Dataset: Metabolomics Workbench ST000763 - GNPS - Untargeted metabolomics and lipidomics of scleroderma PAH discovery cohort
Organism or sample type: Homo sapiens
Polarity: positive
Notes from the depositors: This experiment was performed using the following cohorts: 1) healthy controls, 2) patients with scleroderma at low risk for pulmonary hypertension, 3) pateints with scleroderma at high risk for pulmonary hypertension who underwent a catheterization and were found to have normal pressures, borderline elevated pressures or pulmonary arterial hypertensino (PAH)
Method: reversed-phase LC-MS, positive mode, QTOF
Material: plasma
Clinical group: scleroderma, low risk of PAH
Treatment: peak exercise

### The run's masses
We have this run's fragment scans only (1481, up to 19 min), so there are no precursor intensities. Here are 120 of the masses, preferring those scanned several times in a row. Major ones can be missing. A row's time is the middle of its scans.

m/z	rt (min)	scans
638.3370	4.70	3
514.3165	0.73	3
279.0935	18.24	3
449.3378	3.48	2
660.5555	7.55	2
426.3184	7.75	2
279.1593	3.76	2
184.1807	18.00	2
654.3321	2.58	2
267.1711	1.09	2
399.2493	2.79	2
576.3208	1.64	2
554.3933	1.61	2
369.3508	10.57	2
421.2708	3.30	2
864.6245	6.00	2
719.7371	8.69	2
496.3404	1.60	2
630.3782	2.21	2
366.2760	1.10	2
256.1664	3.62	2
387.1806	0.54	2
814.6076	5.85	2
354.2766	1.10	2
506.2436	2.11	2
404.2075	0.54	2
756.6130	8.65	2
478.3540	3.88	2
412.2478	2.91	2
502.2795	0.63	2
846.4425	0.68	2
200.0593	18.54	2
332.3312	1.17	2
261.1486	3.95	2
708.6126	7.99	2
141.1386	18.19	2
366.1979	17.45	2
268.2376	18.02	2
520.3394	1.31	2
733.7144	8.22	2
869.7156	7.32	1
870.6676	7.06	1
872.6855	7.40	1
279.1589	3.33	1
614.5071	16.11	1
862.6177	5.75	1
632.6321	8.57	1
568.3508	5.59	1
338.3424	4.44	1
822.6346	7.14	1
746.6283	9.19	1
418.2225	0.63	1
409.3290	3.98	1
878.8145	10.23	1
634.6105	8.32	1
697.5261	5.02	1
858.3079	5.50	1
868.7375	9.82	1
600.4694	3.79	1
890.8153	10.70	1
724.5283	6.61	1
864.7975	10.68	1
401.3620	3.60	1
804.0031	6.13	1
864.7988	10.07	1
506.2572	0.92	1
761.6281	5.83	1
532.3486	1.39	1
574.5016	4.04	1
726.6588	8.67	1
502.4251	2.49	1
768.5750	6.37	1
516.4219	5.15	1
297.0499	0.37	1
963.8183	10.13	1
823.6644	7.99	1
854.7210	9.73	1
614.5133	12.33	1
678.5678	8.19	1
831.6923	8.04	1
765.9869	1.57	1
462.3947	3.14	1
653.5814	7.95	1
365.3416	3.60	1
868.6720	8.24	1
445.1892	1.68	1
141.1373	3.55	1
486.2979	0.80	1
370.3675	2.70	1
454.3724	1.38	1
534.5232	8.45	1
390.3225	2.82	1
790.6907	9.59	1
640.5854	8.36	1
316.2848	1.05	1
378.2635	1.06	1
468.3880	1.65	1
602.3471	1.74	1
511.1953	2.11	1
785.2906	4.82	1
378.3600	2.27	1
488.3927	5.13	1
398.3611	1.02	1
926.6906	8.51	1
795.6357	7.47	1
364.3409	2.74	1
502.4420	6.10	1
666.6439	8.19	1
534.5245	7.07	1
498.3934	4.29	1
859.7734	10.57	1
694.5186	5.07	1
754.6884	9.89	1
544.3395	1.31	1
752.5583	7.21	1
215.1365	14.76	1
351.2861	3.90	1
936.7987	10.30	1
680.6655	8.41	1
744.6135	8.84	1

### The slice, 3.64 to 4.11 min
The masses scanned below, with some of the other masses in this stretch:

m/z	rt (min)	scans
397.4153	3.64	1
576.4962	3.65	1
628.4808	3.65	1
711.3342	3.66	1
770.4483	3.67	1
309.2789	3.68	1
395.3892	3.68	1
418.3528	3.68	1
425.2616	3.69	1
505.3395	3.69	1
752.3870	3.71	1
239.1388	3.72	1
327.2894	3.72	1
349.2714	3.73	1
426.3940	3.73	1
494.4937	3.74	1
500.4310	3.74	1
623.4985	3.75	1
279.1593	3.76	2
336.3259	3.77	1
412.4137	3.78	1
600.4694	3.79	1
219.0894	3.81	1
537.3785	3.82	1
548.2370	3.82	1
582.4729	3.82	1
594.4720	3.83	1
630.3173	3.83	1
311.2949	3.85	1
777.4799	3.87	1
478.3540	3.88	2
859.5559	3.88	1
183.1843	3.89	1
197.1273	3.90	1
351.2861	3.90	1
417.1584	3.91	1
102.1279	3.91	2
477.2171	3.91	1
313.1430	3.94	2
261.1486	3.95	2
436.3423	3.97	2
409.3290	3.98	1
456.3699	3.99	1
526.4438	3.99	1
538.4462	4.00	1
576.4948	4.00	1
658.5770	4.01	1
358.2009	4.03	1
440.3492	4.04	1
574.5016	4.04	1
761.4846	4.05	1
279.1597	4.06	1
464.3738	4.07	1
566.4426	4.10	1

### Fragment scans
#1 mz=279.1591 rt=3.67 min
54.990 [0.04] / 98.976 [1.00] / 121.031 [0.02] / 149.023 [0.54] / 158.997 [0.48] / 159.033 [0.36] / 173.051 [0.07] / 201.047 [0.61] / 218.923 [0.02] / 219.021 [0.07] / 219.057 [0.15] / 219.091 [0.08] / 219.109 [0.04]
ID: Likely calcium adduct ion: CaC10H27N2O4+.

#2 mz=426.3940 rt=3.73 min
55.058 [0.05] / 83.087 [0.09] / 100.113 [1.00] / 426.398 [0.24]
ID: Likely formula C26H51NO3 ([M+H]+, ion C26H52NO3+).
Peaks:
  100.113 C6H14N+
  426.398 C26H52NO3+ (precursor)

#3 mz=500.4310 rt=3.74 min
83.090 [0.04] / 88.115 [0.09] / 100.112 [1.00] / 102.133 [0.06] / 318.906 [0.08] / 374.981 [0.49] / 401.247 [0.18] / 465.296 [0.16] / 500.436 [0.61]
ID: Ion formula probably C29H58NO5+. This scan alone may not settle the call.
Peaks:
  100.112 C6H14N+
  500.436 C29H58NO5+ (precursor)

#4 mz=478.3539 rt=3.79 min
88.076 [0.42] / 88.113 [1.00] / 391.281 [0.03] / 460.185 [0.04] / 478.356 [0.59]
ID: By mass alone: 88.113 C5H14N+, 88.076 C4H10NO+. Tentative formulas, best first: C28H48NO5+ 0.31. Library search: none.

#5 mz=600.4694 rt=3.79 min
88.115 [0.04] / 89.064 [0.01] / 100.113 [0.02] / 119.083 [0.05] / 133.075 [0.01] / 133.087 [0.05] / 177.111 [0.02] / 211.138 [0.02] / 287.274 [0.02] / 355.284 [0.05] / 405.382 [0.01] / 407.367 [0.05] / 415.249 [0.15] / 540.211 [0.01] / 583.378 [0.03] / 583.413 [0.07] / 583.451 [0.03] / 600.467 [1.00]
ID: Ion formula probably C30H66NO10+. This scan alone may not settle the call.

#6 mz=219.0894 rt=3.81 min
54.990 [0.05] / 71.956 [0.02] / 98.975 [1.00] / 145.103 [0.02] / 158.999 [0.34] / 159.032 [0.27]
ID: Likely metal adduct ion.

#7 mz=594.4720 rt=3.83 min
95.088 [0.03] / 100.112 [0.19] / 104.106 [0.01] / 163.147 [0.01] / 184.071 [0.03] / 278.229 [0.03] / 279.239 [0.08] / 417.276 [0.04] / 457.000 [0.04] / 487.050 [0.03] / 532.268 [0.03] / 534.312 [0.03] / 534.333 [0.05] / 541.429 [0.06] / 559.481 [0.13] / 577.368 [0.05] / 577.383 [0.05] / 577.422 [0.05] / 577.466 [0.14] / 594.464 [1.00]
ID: By mass alone: 104.106 C5H14NO+, 100.112 C6H14N+. Formula: undetermined. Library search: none.

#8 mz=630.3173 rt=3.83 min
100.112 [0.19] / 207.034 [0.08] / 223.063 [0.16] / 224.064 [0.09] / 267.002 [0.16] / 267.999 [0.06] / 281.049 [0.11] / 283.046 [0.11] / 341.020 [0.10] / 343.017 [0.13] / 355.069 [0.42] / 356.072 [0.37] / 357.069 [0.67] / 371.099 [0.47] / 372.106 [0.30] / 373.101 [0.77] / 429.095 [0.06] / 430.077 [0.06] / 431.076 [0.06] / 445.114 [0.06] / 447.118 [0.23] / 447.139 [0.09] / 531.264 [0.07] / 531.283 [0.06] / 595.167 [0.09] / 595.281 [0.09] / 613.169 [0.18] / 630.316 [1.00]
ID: Neutral losses: H2O + NH3 to 595.281. By mass alone: 100.112 C6H14N+. Formula: undetermined. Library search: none.

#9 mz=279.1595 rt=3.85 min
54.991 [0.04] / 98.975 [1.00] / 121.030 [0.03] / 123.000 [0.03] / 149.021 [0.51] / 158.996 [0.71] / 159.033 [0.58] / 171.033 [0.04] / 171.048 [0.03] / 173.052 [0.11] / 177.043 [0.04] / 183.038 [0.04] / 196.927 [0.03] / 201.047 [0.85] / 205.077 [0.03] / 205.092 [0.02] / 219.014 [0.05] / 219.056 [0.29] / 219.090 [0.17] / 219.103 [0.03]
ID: Likely calcium adduct ion: CaC10H27N2O4+.

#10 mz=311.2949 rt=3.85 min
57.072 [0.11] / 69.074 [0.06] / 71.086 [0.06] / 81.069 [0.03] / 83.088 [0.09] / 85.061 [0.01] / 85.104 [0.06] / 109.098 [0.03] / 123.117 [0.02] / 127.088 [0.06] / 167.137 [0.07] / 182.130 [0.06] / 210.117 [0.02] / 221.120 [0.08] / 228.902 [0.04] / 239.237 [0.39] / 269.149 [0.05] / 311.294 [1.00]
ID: Likely formula C20H38O2 ([M+H]+, ion C20H39O2+).

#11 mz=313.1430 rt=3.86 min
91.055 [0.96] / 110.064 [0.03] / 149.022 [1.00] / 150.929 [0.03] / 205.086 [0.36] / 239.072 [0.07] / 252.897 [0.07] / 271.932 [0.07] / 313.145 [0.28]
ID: [M+H]+ of C19H20O4; probably Benzyl butyl phthalate, CCCCOC(=O)c1ccccc1C(=O)OCc1ccccc1 or a near isomer.
Possible structures for C19H20O4 [M+H]+ (probability):
  Benzyl butyl phthalate, CCCCOC(=O)c1ccccc1C(=O)OCc1ccccc1 45%
  other 55%
Peaks:
  91.055 C7H7+
  149.022 C8H5O3+
  205.086 C12H13O3+
  313.145 C19H21O4+ (precursor)

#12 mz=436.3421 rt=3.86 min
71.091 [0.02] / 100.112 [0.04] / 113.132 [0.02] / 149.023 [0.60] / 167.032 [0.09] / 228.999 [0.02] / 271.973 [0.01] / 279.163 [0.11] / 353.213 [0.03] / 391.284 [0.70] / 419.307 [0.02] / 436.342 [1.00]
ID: Ion formula probably C26H46NO4+. The call may need more than this one scan.
Peaks:
  100.112 C6H14N+
  149.023 C8H5O3+
  391.284 C24H39O4+ (loss of C2H7N)
  436.342 C26H46NO4+ (precursor)

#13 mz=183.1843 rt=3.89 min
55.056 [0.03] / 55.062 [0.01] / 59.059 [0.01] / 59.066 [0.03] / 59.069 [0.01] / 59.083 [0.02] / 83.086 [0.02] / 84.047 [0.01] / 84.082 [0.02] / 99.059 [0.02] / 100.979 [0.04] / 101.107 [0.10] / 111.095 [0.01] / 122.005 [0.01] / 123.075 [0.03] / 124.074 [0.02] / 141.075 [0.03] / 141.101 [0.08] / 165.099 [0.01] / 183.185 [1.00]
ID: Ion formula probably C11H23N2+. This scan alone may not settle the call.

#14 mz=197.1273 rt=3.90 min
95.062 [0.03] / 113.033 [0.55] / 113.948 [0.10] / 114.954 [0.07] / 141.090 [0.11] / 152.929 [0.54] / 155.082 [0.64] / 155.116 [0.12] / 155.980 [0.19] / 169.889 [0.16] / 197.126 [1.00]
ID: Neutral losses: C2H2O to 155.116, C3H6 to 155.082. Formula: undetermined. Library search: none.

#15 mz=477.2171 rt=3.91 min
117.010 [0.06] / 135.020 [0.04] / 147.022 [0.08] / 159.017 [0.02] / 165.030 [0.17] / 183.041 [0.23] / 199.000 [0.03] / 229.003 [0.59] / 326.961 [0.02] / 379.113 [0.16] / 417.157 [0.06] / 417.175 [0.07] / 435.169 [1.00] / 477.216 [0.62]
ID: Ion formula probably C22H39O7P2+. Likely class: Benzene and substituted derivatives.
Peaks:
  165.030 C5H10O4P+
  229.003 C5H11O6P2+
  435.169 C19H33O7P2+ (loss of C3H6)
  477.216 C22H39O7P2+ (precursor)

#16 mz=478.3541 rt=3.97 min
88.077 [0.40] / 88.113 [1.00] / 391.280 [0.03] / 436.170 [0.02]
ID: By mass alone: 88.113 C5H14N+, 88.077 C4H10NO+. Tentative formulas, best first: C28H48NO5+ 0.19. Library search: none.

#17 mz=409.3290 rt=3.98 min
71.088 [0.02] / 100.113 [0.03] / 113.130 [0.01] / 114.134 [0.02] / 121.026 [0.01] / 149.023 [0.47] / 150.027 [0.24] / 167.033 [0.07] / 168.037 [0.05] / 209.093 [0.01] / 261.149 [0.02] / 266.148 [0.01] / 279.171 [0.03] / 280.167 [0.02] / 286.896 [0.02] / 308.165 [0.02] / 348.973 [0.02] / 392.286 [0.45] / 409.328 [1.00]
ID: The ion is C23H46NaO4+. Another ion of the same compound would help confirm this.

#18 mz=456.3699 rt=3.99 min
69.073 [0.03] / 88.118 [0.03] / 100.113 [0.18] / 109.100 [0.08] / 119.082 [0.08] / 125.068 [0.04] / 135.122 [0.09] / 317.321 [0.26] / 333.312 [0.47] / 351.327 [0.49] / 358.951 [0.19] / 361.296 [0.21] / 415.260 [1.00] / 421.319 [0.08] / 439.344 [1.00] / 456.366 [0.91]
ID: Ion formula probably C26H50NO5+. This scan alone may not settle the call.
Possible structures for C26H46O5 [M+NH4]+ (probability):
  CCCCCCCCCCCCCCCCCC=C1CC(CO)(COC(C)=O)OC1=O 25%
  other 75%
Peaks:
  317.321 C23H41+
  351.327 C23H43O2+
  361.296 C20H41O5+ (loss of C6H9N)
  439.344 C26H47O5+ (loss of NH3)
  456.366 C26H50NO5+ (precursor)

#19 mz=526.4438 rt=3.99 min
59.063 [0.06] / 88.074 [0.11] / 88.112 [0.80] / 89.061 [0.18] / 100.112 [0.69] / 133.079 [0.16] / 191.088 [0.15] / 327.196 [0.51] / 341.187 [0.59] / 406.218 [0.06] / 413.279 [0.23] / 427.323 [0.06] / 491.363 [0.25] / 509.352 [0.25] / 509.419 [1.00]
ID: Neutral losses: NH3 to 509.419. By mass alone: 100.112 C6H14N+, 88.112 C5H14N+. Tentative formulas, best first: C31H60NO5+ 0.37. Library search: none.

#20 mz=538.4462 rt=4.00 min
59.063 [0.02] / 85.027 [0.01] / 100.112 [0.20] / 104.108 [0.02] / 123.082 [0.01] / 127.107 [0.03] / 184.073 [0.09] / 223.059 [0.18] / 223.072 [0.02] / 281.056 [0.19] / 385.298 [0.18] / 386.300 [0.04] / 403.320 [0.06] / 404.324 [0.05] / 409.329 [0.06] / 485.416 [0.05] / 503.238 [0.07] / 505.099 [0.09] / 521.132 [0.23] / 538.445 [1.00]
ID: By mass alone: 104.108 C5H14NO+, 100.112 C6H14N+. Formula: undetermined. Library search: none.

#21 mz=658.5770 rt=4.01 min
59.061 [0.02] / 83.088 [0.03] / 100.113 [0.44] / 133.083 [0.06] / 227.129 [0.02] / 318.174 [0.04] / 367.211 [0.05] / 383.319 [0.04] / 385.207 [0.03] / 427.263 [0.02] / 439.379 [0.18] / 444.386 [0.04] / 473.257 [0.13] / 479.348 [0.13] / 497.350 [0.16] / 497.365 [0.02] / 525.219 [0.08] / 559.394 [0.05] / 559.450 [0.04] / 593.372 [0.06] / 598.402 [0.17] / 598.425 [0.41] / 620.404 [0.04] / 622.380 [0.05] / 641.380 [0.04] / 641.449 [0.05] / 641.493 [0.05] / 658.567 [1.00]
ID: Ion formula probably C42H76NO4+.

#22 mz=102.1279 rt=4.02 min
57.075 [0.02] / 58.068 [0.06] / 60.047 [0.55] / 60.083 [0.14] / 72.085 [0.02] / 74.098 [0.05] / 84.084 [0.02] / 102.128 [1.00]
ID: Ion formula probably C6H16N+.

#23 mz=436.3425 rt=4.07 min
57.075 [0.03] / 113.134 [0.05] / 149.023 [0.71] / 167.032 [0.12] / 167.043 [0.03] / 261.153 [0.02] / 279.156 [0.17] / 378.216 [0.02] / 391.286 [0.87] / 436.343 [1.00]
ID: Ion formula probably C26H46NO4+. The call may need more than this one scan.
Peaks:
  149.023 C8H5O3+
  391.286 C24H39O4+ (loss of C2H7N)
  436.343 C26H46NO4+ (precursor)

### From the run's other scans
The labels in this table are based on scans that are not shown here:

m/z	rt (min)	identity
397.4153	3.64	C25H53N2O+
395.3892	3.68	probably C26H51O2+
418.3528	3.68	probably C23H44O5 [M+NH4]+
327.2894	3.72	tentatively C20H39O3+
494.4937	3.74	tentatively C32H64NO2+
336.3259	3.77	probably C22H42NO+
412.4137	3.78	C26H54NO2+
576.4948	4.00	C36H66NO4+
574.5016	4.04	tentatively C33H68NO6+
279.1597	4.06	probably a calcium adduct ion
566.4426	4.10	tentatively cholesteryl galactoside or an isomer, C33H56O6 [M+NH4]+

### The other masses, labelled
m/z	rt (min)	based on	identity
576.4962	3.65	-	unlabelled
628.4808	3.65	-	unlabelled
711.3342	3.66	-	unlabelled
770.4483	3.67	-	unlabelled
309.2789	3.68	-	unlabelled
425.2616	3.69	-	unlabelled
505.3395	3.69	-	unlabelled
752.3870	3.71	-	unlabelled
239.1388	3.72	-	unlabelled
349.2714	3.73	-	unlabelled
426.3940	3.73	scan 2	probably C26H51NO3 [M+H]+
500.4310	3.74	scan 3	tentatively C29H58NO5+
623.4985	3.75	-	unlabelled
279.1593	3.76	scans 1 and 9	probably a calcium adduct ion
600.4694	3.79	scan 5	tentatively C30H66NO10+
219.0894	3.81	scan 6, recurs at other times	probably a metal adduct ion (perhaps background, or a peak's tail)
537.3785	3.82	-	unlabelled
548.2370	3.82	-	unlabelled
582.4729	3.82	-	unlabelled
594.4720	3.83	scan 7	unlabelled
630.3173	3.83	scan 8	unlabelled
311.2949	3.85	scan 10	probably C20H38O2 [M+H]+
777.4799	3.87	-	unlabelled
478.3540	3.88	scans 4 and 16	unlabelled
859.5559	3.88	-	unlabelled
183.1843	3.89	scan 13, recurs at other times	tentatively C11H23N2+ (perhaps background, or a peak's tail)
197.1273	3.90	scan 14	unlabelled
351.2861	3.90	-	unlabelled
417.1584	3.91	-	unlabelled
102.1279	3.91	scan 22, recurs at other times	tentatively C6H16N+ (perhaps background, or a peak's tail)
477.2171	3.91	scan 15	tentatively C22H39O7P2+
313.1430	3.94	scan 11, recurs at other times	likely Benzyl butyl phthalate or an isomer, C19H20O4 [M+H]+, usually a lab contaminant (perhaps background, or a peak's tail)
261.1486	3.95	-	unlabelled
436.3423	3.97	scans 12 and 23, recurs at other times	tentatively C26H46NO4+ (perhaps background, or a peak's tail)
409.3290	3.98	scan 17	probably C23H46NaO4+
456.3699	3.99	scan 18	tentatively C26H50NO5+
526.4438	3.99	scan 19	unlabelled
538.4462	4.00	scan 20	unlabelled
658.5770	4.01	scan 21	tentatively C42H76NO4+
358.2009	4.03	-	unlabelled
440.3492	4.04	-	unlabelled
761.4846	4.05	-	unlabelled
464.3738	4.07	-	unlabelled